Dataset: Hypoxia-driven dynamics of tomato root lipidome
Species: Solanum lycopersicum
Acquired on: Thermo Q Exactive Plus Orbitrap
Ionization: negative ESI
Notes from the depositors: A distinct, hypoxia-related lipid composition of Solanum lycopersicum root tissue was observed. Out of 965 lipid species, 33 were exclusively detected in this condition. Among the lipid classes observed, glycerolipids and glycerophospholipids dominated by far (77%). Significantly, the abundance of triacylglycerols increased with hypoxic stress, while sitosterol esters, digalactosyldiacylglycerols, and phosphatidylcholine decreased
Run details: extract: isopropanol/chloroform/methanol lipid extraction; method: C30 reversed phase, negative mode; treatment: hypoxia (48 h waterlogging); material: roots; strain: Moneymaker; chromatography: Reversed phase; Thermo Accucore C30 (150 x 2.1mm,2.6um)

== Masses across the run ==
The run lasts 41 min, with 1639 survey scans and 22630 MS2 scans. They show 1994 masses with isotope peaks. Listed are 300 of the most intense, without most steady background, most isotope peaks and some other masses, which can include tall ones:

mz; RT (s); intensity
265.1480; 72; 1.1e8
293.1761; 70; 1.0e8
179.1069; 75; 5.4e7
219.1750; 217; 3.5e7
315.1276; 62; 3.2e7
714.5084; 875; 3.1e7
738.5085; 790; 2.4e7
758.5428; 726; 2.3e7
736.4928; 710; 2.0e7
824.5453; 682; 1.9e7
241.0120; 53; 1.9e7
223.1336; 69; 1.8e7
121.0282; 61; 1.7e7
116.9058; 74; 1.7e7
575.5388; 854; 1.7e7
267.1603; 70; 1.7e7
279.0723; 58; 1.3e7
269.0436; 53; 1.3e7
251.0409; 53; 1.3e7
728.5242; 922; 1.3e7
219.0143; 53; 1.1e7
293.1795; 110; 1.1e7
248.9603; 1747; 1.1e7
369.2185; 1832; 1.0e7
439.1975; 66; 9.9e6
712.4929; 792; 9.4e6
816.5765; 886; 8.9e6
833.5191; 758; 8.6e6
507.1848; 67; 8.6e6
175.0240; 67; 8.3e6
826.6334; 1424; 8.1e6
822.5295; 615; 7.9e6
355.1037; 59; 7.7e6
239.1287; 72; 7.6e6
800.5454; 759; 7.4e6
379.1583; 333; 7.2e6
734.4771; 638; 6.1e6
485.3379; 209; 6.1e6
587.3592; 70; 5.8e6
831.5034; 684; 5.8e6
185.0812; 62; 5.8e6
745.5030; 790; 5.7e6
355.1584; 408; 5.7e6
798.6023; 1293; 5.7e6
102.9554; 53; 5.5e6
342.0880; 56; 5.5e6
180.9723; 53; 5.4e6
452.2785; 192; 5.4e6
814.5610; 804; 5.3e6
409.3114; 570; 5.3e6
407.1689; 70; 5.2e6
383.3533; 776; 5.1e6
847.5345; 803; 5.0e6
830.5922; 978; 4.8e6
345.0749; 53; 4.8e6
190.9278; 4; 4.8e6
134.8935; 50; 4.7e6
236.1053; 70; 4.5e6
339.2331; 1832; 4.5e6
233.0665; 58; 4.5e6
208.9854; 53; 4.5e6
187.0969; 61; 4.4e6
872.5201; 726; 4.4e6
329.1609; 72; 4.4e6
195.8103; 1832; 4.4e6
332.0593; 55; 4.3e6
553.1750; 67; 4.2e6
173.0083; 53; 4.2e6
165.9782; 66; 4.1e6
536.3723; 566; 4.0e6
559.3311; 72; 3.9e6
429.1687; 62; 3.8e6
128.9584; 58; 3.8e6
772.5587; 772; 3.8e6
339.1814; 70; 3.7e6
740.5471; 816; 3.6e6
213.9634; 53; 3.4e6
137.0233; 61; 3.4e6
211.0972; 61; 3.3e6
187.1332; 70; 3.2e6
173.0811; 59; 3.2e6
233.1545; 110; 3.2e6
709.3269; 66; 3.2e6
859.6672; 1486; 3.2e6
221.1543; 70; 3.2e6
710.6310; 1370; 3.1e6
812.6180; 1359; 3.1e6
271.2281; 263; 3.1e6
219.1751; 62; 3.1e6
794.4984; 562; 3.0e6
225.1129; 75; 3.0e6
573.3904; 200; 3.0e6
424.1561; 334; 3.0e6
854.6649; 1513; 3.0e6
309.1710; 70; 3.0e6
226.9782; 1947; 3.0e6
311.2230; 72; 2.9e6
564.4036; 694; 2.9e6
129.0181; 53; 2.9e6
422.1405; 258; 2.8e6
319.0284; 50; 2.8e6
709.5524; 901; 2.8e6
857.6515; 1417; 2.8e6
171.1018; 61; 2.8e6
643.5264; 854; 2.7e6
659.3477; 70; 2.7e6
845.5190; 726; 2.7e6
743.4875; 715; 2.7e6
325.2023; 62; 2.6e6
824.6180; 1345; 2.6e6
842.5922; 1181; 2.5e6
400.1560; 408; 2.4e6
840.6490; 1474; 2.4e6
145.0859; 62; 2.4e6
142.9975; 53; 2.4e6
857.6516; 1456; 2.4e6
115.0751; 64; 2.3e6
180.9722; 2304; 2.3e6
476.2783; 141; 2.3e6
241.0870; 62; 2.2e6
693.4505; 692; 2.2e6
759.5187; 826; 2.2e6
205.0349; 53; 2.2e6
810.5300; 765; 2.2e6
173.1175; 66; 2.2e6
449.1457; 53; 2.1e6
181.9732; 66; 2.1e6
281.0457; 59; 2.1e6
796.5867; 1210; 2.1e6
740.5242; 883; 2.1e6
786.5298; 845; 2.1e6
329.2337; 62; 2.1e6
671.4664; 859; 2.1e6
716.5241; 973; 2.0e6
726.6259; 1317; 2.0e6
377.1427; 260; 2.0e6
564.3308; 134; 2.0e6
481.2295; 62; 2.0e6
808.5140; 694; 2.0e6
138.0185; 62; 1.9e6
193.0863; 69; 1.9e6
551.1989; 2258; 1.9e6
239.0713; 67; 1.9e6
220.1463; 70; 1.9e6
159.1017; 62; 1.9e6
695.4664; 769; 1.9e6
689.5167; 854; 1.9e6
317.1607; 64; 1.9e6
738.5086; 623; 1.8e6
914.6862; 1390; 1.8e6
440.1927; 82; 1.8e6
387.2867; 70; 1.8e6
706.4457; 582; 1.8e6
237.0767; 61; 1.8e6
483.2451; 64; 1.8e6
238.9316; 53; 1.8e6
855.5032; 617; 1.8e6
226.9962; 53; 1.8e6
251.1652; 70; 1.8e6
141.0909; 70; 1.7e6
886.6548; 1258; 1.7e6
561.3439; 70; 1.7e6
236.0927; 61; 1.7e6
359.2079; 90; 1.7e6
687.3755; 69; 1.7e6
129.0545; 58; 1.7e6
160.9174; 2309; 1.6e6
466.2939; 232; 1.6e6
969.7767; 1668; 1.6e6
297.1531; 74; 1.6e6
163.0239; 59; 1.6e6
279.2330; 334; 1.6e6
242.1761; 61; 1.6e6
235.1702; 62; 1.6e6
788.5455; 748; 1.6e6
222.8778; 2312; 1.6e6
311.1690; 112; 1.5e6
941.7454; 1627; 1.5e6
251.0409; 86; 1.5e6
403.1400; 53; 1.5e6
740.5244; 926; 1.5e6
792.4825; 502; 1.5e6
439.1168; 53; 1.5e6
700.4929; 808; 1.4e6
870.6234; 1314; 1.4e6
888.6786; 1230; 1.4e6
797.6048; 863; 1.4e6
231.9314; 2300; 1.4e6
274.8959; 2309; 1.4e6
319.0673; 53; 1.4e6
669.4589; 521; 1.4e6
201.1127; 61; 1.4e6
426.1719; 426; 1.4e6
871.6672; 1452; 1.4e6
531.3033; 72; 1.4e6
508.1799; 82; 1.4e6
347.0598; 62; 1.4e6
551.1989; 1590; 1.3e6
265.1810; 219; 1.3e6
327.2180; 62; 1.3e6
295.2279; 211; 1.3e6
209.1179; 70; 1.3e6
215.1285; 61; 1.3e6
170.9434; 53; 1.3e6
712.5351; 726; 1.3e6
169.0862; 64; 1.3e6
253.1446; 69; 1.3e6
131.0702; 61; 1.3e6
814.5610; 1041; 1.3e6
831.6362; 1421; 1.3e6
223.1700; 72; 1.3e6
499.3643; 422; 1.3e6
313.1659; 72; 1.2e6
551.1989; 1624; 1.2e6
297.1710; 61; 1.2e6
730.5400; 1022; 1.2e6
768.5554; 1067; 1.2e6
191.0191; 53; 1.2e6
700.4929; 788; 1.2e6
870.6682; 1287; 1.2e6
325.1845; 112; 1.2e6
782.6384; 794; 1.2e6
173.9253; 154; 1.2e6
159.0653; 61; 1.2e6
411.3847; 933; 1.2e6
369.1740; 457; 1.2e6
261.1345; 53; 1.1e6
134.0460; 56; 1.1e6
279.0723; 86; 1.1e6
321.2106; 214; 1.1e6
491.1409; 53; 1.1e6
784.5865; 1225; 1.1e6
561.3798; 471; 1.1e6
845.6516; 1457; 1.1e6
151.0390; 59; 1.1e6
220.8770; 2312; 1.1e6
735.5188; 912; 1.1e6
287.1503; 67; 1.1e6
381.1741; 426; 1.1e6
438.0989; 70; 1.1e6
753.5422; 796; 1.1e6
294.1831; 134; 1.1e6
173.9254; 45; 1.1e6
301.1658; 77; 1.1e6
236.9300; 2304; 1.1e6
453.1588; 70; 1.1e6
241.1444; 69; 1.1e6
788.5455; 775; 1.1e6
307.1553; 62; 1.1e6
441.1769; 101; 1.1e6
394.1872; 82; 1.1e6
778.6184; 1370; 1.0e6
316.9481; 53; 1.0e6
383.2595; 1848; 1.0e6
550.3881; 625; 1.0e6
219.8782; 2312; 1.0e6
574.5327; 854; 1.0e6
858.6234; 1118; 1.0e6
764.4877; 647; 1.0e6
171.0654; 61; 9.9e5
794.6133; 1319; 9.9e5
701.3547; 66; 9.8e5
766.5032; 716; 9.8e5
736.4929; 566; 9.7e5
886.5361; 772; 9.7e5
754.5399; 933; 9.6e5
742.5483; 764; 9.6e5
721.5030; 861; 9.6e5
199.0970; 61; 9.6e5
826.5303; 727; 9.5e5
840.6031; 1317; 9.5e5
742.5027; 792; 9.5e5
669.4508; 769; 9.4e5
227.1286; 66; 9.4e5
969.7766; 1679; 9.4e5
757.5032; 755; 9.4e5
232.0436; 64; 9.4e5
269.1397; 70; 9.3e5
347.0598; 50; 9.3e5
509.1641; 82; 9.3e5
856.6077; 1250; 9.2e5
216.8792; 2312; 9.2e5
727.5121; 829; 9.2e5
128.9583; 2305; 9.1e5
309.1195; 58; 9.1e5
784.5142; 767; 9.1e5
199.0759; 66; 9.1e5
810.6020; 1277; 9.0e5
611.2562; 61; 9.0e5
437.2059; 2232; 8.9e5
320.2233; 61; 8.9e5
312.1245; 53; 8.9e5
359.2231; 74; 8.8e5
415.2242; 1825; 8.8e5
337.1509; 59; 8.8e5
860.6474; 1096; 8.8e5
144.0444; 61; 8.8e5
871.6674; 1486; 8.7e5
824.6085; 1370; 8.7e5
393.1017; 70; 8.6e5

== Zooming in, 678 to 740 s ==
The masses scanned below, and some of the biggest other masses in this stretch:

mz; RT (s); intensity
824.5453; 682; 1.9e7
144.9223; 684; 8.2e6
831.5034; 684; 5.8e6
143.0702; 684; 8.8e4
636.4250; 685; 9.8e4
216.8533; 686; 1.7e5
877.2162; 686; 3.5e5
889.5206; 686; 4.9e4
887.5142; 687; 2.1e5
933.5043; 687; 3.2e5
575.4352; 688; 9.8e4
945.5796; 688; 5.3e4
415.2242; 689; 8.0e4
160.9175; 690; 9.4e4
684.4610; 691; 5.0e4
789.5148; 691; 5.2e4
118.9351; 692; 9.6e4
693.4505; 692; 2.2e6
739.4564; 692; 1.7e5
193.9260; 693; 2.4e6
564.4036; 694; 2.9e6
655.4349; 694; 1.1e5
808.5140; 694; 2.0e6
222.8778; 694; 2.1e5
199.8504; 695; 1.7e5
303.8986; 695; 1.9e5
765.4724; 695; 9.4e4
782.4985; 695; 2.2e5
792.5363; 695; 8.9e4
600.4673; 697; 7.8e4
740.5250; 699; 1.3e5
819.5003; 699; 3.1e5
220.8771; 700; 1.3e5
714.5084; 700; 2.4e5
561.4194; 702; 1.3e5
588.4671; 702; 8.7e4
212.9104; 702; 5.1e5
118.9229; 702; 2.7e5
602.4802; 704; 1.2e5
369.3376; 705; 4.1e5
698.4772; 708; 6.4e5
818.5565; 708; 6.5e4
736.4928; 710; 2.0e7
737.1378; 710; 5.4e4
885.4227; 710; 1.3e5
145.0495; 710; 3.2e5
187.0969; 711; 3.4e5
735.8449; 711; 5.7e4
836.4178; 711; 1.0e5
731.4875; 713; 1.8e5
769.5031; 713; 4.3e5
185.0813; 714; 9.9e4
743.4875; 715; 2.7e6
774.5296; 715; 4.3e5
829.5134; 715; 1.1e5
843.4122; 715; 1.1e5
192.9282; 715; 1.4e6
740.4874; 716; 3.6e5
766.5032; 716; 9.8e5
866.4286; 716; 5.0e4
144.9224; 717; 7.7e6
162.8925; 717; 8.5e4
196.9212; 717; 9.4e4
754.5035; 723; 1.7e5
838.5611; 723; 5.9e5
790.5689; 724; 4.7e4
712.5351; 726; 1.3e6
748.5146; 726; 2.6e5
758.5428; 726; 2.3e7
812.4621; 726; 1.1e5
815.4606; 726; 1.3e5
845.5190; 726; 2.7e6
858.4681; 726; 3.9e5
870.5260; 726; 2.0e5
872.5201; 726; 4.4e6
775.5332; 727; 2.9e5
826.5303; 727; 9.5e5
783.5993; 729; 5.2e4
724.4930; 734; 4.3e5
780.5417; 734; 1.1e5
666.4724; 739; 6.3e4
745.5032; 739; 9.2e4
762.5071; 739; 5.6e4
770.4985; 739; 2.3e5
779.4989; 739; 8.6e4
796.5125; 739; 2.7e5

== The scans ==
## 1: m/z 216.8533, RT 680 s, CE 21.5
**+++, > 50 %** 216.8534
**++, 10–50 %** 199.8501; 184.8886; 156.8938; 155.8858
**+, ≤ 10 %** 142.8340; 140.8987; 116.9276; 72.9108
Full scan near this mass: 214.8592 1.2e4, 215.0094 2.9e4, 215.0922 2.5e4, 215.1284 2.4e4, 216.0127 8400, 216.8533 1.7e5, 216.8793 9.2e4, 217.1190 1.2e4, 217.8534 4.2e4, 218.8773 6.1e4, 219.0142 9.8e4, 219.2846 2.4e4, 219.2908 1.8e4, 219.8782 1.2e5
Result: Reads as inorganic or metal-containing ion. (p = 0.80)

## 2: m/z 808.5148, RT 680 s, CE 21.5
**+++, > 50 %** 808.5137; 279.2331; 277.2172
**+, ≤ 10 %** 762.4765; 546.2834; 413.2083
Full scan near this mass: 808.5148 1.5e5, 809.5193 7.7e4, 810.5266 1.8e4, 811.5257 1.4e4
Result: Likely the lipid PS 38:5 (C44H76NO10P, [M-H]-). (p = 0.79).
Peak formulas, by exact mass:
808.5137 = C44H75NO10P- precursor
546.2834 = C26H45NO9P-
279.2331 = C18H31O2-
277.2172 = C18H29O2-

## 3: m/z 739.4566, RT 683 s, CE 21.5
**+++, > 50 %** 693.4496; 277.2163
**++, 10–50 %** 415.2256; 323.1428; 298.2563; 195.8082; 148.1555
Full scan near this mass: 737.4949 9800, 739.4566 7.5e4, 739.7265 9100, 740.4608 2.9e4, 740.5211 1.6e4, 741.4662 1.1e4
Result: Tentative composition C40H68O10P-. (p = 0.83). Class: Glycerophospholipids.
Peak formulas, by exact mass:
693.4496 = C39H66O8P- (loss of CH2O2)
415.2256 = C21H36O6P-
323.1428 = C17H24O4P-
277.2163 = C18H29O2-

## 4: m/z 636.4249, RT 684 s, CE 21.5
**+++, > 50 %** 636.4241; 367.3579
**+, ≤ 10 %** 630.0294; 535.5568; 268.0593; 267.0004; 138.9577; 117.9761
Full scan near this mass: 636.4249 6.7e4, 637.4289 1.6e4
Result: Candidate ion formulas, none certain: C32H63NO9P-, score 0.83. If C32H63NO9P-: peaks explained: 367.3579 C24H47O2-, 268.0593 C8H15NO7P-. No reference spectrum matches.

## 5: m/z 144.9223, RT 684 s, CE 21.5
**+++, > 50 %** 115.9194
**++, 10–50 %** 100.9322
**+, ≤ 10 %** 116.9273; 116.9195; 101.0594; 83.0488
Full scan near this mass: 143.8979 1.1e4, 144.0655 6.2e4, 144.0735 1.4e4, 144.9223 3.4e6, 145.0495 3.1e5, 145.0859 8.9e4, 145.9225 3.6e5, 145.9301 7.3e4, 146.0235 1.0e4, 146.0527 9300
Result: Reads as inorganic or metal-containing ion. (p = 0.80)

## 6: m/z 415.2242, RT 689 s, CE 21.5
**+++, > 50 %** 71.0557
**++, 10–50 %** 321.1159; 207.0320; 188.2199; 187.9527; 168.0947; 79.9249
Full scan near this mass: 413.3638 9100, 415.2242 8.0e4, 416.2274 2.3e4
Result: Tentative composition C23H31N2O5-. This ion alone may not settle the call. Some main peaks are unassigned, so the spectrum may be mixed.

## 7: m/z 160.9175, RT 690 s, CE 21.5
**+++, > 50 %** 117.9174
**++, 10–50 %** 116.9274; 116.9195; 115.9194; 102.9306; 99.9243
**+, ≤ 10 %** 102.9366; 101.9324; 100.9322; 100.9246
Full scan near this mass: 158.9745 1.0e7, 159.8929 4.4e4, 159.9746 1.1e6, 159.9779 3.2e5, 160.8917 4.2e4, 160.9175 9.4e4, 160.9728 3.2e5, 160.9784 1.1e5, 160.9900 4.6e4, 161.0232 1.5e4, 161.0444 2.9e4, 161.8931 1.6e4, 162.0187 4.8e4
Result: Reads as inorganic or metal-containing ion. (p = 0.80) The spectrum may be mixed.

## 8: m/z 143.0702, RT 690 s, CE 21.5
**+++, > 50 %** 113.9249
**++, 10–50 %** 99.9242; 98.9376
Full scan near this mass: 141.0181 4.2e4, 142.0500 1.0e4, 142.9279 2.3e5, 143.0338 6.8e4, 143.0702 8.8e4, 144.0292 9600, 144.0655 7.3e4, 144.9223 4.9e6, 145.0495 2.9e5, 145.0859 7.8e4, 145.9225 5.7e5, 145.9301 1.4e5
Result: Reads as inorganic or metal-containing ion. (p = 0.80) The spectrum may be mixed.

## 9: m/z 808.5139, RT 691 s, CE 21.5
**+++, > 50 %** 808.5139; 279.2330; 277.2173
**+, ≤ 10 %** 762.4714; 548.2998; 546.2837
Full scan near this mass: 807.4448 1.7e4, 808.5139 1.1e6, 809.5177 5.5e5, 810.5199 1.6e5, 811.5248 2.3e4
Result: Likely the lipid PS 38:5 (C44H76NO10P, [M-H]-). (p = 0.79).
Peak formulas, by exact mass:
808.5139 = C44H75NO10P- precursor
762.4714 = C42H69NO9P- (loss of C2H6O)
279.2330 = C18H31O2-
277.2173 = C18H29O2-

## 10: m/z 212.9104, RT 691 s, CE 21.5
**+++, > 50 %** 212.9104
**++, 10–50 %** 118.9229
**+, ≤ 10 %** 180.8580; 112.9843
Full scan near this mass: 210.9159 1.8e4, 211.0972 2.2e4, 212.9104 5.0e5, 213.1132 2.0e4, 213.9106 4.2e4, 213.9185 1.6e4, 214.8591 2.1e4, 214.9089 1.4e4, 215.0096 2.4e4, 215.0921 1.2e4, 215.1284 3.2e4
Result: Reads as inorganic or metal-containing ion. (p = 0.80)

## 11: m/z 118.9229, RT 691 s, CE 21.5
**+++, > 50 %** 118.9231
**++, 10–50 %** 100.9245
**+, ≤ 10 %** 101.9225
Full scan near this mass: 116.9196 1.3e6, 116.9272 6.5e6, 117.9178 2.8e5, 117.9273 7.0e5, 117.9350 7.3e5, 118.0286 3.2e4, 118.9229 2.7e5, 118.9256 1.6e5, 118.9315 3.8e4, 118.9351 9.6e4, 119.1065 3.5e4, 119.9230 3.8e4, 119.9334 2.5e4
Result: Reads as inorganic or metal-containing ion. This scan alone may not settle the call. (p = 0.78) The spectrum may be mixed.

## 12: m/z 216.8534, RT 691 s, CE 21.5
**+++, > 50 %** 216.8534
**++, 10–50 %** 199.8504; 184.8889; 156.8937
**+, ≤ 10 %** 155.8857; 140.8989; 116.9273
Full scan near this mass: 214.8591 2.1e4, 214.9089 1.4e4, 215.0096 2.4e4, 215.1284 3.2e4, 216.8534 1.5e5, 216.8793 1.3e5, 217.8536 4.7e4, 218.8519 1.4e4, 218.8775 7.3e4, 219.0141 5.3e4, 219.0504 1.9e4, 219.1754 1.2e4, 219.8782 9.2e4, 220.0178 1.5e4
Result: Reads as inorganic or metal-containing ion. (p = 0.80)

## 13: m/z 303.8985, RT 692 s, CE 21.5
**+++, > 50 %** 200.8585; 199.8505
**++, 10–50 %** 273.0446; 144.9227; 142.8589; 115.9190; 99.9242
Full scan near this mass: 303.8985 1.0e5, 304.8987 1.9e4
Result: Reads as inorganic or metal-containing ion. (p = 0.80)

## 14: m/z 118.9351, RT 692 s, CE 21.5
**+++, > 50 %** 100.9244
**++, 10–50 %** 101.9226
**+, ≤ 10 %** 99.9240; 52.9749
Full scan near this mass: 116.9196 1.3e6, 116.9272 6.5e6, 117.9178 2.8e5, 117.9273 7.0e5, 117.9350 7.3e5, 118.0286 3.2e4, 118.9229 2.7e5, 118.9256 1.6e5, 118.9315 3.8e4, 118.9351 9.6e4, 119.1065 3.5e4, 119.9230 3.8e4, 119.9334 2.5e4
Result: Reads as inorganic or metal-containing ion. This scan alone may not settle the call. (p = 0.78) The spectrum may be mixed.

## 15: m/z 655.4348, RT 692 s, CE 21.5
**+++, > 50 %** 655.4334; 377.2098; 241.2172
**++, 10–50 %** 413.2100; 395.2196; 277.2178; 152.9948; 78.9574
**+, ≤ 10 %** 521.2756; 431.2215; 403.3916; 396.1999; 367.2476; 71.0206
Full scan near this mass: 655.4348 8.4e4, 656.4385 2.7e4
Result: Fragments are those of a phosphatidic acid. Mass fits PA 15:0_18:3, C36H65O8P, as [M-H]-.
Peak formulas, by exact mass:
655.4334 = C36H64O8P- precursor
431.2215 = C21H36O7P-
413.2100 = C21H34O6P-
395.2196 = C18H36O7P-
377.2098 = C18H34O6P-
277.2178 = C18H29O2-
241.2172 = C15H29O2-

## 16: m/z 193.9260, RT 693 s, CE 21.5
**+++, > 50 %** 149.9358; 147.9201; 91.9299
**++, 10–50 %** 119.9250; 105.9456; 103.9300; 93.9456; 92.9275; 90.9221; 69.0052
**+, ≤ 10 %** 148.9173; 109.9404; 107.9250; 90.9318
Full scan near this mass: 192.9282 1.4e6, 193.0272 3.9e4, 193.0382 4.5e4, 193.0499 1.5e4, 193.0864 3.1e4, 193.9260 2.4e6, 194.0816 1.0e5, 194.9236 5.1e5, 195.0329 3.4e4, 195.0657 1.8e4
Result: Reads as inorganic or metal-containing ion. (p = 0.80)

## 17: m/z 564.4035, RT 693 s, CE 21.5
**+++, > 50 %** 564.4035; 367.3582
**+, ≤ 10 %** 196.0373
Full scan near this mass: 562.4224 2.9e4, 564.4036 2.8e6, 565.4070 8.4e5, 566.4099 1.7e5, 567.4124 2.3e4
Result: A weak lead: LPE 24:0, C29H60NO7P, [M-H]-. (p = 0.60).
Peak formulas, by exact mass:
564.4035 = C29H59NO7P- precursor
367.3582 = C24H47O2-
196.0373 = C5H11NO5P-

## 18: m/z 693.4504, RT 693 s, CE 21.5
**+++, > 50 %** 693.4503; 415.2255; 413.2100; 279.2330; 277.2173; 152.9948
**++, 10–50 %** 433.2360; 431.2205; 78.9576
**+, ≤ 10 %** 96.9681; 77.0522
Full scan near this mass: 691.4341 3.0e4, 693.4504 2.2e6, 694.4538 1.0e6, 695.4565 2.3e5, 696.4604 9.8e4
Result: Lipid: PA 18:2_18:3 (C39H67O8P, [M-H]-). Double-bond positions are not determined.
Peak formulas, by exact mass:
693.4503 = C39H66O8P- precursor
433.2360 = C21H38O7P-
431.2205 = C21H36O7P-
415.2255 = C21H36O6P-
413.2100 = C21H34O6P-
279.2330 = C18H31O2-
277.2173 = C18H29O2-

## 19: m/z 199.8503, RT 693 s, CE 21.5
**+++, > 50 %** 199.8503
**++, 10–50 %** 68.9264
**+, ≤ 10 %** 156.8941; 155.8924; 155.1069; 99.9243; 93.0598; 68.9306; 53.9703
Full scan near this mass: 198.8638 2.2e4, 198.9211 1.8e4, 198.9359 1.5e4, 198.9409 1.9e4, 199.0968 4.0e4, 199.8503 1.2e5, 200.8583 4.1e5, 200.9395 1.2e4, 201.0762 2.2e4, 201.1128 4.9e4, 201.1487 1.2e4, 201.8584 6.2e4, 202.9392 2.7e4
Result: Reads as inorganic or metal-containing ion. (p = 0.80)

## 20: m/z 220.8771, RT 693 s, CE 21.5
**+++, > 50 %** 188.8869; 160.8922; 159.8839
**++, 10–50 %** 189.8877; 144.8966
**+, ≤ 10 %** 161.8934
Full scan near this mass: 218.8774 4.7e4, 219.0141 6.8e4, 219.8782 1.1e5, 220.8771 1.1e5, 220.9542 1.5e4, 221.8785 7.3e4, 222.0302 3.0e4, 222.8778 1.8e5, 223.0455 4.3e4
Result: Reads as inorganic or metal-containing ion. (p = 0.80)

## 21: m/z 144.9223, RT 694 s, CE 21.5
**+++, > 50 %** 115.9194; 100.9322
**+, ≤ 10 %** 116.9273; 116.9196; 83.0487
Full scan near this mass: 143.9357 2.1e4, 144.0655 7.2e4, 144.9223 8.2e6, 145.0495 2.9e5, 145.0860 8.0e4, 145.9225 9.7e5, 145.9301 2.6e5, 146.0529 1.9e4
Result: Reads as inorganic or metal-containing ion. (p = 0.80)

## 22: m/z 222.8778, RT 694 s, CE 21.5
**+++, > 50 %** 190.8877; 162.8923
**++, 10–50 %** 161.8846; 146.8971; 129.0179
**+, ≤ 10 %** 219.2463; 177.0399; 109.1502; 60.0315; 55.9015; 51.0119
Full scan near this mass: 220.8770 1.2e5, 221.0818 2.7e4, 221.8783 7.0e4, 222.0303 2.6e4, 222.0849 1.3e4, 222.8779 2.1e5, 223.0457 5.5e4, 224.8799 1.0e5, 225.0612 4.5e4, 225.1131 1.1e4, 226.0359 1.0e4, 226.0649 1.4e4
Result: Reads as inorganic or metal-containing ion. (p = 0.80)

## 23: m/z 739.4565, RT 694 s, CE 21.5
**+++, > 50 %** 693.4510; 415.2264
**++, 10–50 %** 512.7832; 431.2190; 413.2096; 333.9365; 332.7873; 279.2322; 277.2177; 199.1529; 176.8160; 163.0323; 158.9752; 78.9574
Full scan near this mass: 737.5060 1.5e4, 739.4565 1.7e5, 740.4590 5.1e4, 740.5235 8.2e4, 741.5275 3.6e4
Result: Elutes with scan 18, and the two masses fit one molecule, C39H67O8P, as [M-H]- there and [M+HCOO]- here. The ion is then C40H68O10P-.
Peak formulas, by exact mass:
693.4510 = C39H66O8P- (loss of CH2O2)
415.2264 = C21H36O6P-
413.2096 = C21H34O6P-
279.2322 = C18H31O2-
277.2177 = C18H29O2-

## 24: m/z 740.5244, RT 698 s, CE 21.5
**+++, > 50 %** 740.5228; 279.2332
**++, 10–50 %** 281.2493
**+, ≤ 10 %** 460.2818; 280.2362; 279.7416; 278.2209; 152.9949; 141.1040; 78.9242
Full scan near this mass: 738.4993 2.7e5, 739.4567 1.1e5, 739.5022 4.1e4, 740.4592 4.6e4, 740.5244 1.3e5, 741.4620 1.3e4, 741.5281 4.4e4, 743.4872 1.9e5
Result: Ion C41H75NO8P-, likely [M-H]- of C41H76NO8P; structure open. (p = 0.94). Class: Glycerophospholipids.
Peak formulas, by exact mass:
740.5228 = C41H75NO8P- precursor
281.2493 = C18H33O2-
279.2332 = C18H31O2-
152.9949 = C3H6O5P-

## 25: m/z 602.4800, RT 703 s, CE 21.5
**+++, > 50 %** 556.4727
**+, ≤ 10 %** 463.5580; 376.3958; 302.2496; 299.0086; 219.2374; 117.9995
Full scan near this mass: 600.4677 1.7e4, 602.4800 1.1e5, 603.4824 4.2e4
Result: Tentative composition C37H64NO5-. (p = 0.87).
Peak formulas, by exact mass:
556.4727 = C36H62NO3- (loss of CH2O2)
376.3958 = C26H50N-
302.2496 = C20H32NO-

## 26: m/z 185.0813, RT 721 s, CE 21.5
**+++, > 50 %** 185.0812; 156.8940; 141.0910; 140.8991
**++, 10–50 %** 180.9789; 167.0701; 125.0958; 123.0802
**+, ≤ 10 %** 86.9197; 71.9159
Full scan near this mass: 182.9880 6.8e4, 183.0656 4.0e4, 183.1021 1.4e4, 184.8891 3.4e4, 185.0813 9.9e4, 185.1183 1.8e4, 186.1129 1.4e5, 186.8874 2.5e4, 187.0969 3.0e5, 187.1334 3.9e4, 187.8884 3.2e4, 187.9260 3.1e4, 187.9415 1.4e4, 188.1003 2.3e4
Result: Precursor loses H2O to 167.0701, CO2 to 141.0910. No confident formula. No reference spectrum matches.

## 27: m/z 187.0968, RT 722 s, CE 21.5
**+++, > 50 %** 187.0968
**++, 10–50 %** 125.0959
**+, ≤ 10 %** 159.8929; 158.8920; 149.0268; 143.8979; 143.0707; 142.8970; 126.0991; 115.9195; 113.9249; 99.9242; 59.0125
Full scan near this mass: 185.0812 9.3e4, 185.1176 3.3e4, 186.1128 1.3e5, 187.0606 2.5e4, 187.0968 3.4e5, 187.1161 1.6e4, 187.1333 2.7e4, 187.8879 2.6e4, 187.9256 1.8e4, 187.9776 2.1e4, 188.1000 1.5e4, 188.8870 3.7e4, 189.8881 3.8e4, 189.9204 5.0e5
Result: Reads as inorganic or metal-containing ion. This scan alone may not settle the call. (p = 0.78)

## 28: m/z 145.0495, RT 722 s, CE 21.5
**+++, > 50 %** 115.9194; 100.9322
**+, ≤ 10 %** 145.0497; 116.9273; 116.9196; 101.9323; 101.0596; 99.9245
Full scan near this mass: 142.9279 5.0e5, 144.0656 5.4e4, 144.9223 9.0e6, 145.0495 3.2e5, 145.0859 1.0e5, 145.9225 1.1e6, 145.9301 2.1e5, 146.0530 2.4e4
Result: Reads as inorganic or metal-containing ion. (p = 0.80) The spectrum may be mixed.

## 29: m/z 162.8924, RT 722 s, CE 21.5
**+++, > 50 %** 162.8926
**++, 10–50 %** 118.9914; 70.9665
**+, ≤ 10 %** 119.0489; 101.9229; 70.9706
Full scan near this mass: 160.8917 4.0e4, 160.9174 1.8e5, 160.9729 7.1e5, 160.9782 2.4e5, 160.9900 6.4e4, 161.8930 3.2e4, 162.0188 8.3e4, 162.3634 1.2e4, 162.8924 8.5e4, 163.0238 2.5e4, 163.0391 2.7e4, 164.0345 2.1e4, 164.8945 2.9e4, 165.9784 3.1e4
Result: Reads as inorganic or metal-containing ion. This scan alone may not settle the call. (p = 0.78)

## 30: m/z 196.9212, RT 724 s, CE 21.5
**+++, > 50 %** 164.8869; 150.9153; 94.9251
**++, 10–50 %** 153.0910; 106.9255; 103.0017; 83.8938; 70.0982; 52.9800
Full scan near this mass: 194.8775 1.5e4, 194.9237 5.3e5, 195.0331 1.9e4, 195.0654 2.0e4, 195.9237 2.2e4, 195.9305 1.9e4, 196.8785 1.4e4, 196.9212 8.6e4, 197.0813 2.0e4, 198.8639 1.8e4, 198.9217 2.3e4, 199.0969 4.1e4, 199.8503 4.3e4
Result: Reads as inorganic or metal-containing ion. (p = 0.80)

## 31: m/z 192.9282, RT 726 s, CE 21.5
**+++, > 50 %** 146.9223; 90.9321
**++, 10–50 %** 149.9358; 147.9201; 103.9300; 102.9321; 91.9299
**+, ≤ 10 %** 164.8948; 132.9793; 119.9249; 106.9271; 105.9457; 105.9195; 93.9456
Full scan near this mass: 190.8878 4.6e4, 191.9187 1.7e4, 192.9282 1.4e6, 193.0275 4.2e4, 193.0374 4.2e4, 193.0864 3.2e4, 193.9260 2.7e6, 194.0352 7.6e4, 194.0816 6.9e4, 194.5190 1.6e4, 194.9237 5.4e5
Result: Reads as inorganic or metal-containing ion. (p = 0.80)

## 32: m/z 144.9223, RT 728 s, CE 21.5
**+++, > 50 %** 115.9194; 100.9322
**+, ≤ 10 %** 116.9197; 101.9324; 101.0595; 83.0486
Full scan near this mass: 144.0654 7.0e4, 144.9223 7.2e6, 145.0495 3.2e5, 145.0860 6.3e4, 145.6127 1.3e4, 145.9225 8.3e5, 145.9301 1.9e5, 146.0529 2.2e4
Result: Reads as inorganic or metal-containing ion. (p = 0.80)

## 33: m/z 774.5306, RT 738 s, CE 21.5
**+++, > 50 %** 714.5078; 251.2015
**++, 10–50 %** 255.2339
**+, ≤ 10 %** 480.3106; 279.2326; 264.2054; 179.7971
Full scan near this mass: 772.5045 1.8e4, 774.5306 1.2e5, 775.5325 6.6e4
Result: Fragments are those of a phosphatidylcholine. Mass fits PC 16:0_16:2, C40H76NO8P, as [M+HCOO]-.
Peak formulas, by exact mass:
714.5078 = C39H73NO8P- (loss of C2H4O2)
480.3106 = C23H47NO7P-
279.2326 = C18H31O2-
255.2339 = C16H31O2-
251.2015 = C16H27O2-

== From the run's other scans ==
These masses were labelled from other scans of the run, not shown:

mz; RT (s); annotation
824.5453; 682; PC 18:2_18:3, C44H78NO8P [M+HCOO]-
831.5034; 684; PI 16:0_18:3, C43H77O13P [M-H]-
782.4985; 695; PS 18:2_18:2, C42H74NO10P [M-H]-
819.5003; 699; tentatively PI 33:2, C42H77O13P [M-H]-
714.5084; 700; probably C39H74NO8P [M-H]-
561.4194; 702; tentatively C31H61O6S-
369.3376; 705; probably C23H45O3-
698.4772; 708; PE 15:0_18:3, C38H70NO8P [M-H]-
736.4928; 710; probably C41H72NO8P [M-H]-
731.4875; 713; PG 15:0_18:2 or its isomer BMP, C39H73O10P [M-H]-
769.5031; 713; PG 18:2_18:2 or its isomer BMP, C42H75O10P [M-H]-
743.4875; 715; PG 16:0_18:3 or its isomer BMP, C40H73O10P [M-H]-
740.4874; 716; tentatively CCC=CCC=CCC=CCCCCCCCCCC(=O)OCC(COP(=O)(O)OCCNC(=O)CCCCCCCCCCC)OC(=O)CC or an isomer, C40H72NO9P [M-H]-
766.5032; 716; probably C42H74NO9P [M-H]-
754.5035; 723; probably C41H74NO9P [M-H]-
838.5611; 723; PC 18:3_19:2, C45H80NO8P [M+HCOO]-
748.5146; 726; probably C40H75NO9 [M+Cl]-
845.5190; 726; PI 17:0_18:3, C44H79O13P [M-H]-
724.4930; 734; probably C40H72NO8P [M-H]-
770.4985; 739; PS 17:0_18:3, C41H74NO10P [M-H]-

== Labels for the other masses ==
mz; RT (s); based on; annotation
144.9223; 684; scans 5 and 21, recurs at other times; probably an inorganic or metal-containing ion (perhaps background, or a peak's tail)
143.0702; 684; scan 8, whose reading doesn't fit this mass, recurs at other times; unassigned (perhaps background, or a peak's tail)
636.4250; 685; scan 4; unassigned
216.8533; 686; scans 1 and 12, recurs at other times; probably an inorganic or metal-containing ion (perhaps background, or a peak's tail)
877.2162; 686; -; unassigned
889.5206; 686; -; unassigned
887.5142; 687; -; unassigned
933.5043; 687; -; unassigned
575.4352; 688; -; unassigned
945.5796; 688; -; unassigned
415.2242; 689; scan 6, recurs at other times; tentatively C23H31N2O5- (the spectrum may be mixed) (perhaps background, or a peak's tail)
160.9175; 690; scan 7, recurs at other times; probably an inorganic or metal-containing ion (perhaps background, or a peak's tail)
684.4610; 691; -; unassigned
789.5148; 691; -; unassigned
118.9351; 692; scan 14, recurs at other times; probably an inorganic or metal-containing ion (perhaps background, or a peak's tail)
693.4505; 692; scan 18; PA 18:2_18:3, C39H67O8P [M-H]-
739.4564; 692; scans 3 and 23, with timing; probably [M+HCOO]- of the molecule that gives 693.4505 (PA 18:2_18:3)
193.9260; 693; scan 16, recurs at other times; probably an inorganic or metal-containing ion (perhaps background, or a peak's tail)
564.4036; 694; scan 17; tentatively LPE 24:0, C29H60NO7P [M-H]-
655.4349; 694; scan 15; PA 15:0_18:3, C36H65O8P [M-H]-
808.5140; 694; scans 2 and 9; likely PS 38:5, C44H76NO10P [M-H]-
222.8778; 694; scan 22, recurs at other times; probably an inorganic or metal-containing ion (perhaps background, or a peak's tail)
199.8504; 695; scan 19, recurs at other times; probably an inorganic or metal-containing ion (perhaps background, or a peak's tail)
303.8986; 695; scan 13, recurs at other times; probably an inorganic or metal-containing ion (perhaps background, or a peak's tail)
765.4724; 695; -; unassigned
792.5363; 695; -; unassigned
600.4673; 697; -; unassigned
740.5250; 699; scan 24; probably C41H76NO8P [M-H]-
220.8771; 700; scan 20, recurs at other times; probably an inorganic or metal-containing ion (perhaps background, or a peak's tail)
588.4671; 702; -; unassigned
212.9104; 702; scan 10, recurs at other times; probably an inorganic or metal-containing ion (perhaps background, or a peak's tail)
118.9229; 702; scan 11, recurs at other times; probably an inorganic or metal-containing ion (perhaps background, or a peak's tail)
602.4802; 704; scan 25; tentatively C37H64NO5-
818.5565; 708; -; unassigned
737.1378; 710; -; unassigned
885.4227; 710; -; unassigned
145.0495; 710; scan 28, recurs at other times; probably an inorganic or metal-containing ion (perhaps background, or a peak's tail)
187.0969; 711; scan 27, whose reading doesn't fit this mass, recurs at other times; unassigned (perhaps background, or a peak's tail)
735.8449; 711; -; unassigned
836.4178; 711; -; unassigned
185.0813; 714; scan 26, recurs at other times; unassigned (perhaps background, or a peak's tail)
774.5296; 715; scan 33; PC 16:0_16:2, C40H76NO8P [M+HCOO]-
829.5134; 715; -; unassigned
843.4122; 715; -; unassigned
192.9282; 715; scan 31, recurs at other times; probably an inorganic or metal-containing ion (perhaps background, or a peak's tail)
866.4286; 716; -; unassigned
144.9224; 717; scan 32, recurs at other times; probably an inorganic or metal-containing ion (perhaps background, or a peak's tail)
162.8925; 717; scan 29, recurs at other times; probably an inorganic or metal-containing ion (perhaps background, or a peak's tail)
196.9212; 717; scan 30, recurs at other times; probably an inorganic or metal-containing ion (perhaps background, or a peak's tail)
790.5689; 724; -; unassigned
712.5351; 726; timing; probably [M-H]- of the molecule that gives 748.5146 (C40H75NO9)
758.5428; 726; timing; probably [M+HCOO]- of the molecule that gives 748.5146 (C40H75NO9)
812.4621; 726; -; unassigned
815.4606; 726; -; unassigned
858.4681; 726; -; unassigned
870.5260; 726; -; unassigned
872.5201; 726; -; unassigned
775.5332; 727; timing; probably [M+NO3]- of the molecule that gives 748.5146 (C40H75NO9)
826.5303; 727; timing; probably [M+CF3COO]- of the molecule that gives 748.5146 (C40H75NO9)
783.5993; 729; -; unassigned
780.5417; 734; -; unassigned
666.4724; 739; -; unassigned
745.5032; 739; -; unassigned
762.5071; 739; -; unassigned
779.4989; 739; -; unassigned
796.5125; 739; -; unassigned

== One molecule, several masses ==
- At 692 s, 2 masses probably come from one molecule, PA 18:2_18:3 (C39H67O8P): 693.4505 [M-H]- and 739.4564 [M+HCOO]-.
- At 726 s, 5 masses probably come from one molecule, C40H75NO9: 748.5146 [M+Cl]-, 712.5351 [M-H]-, 758.5428 [M+HCOO]-, 775.5332 [M+NO3]- and 826.5303 [M+CF3COO]-.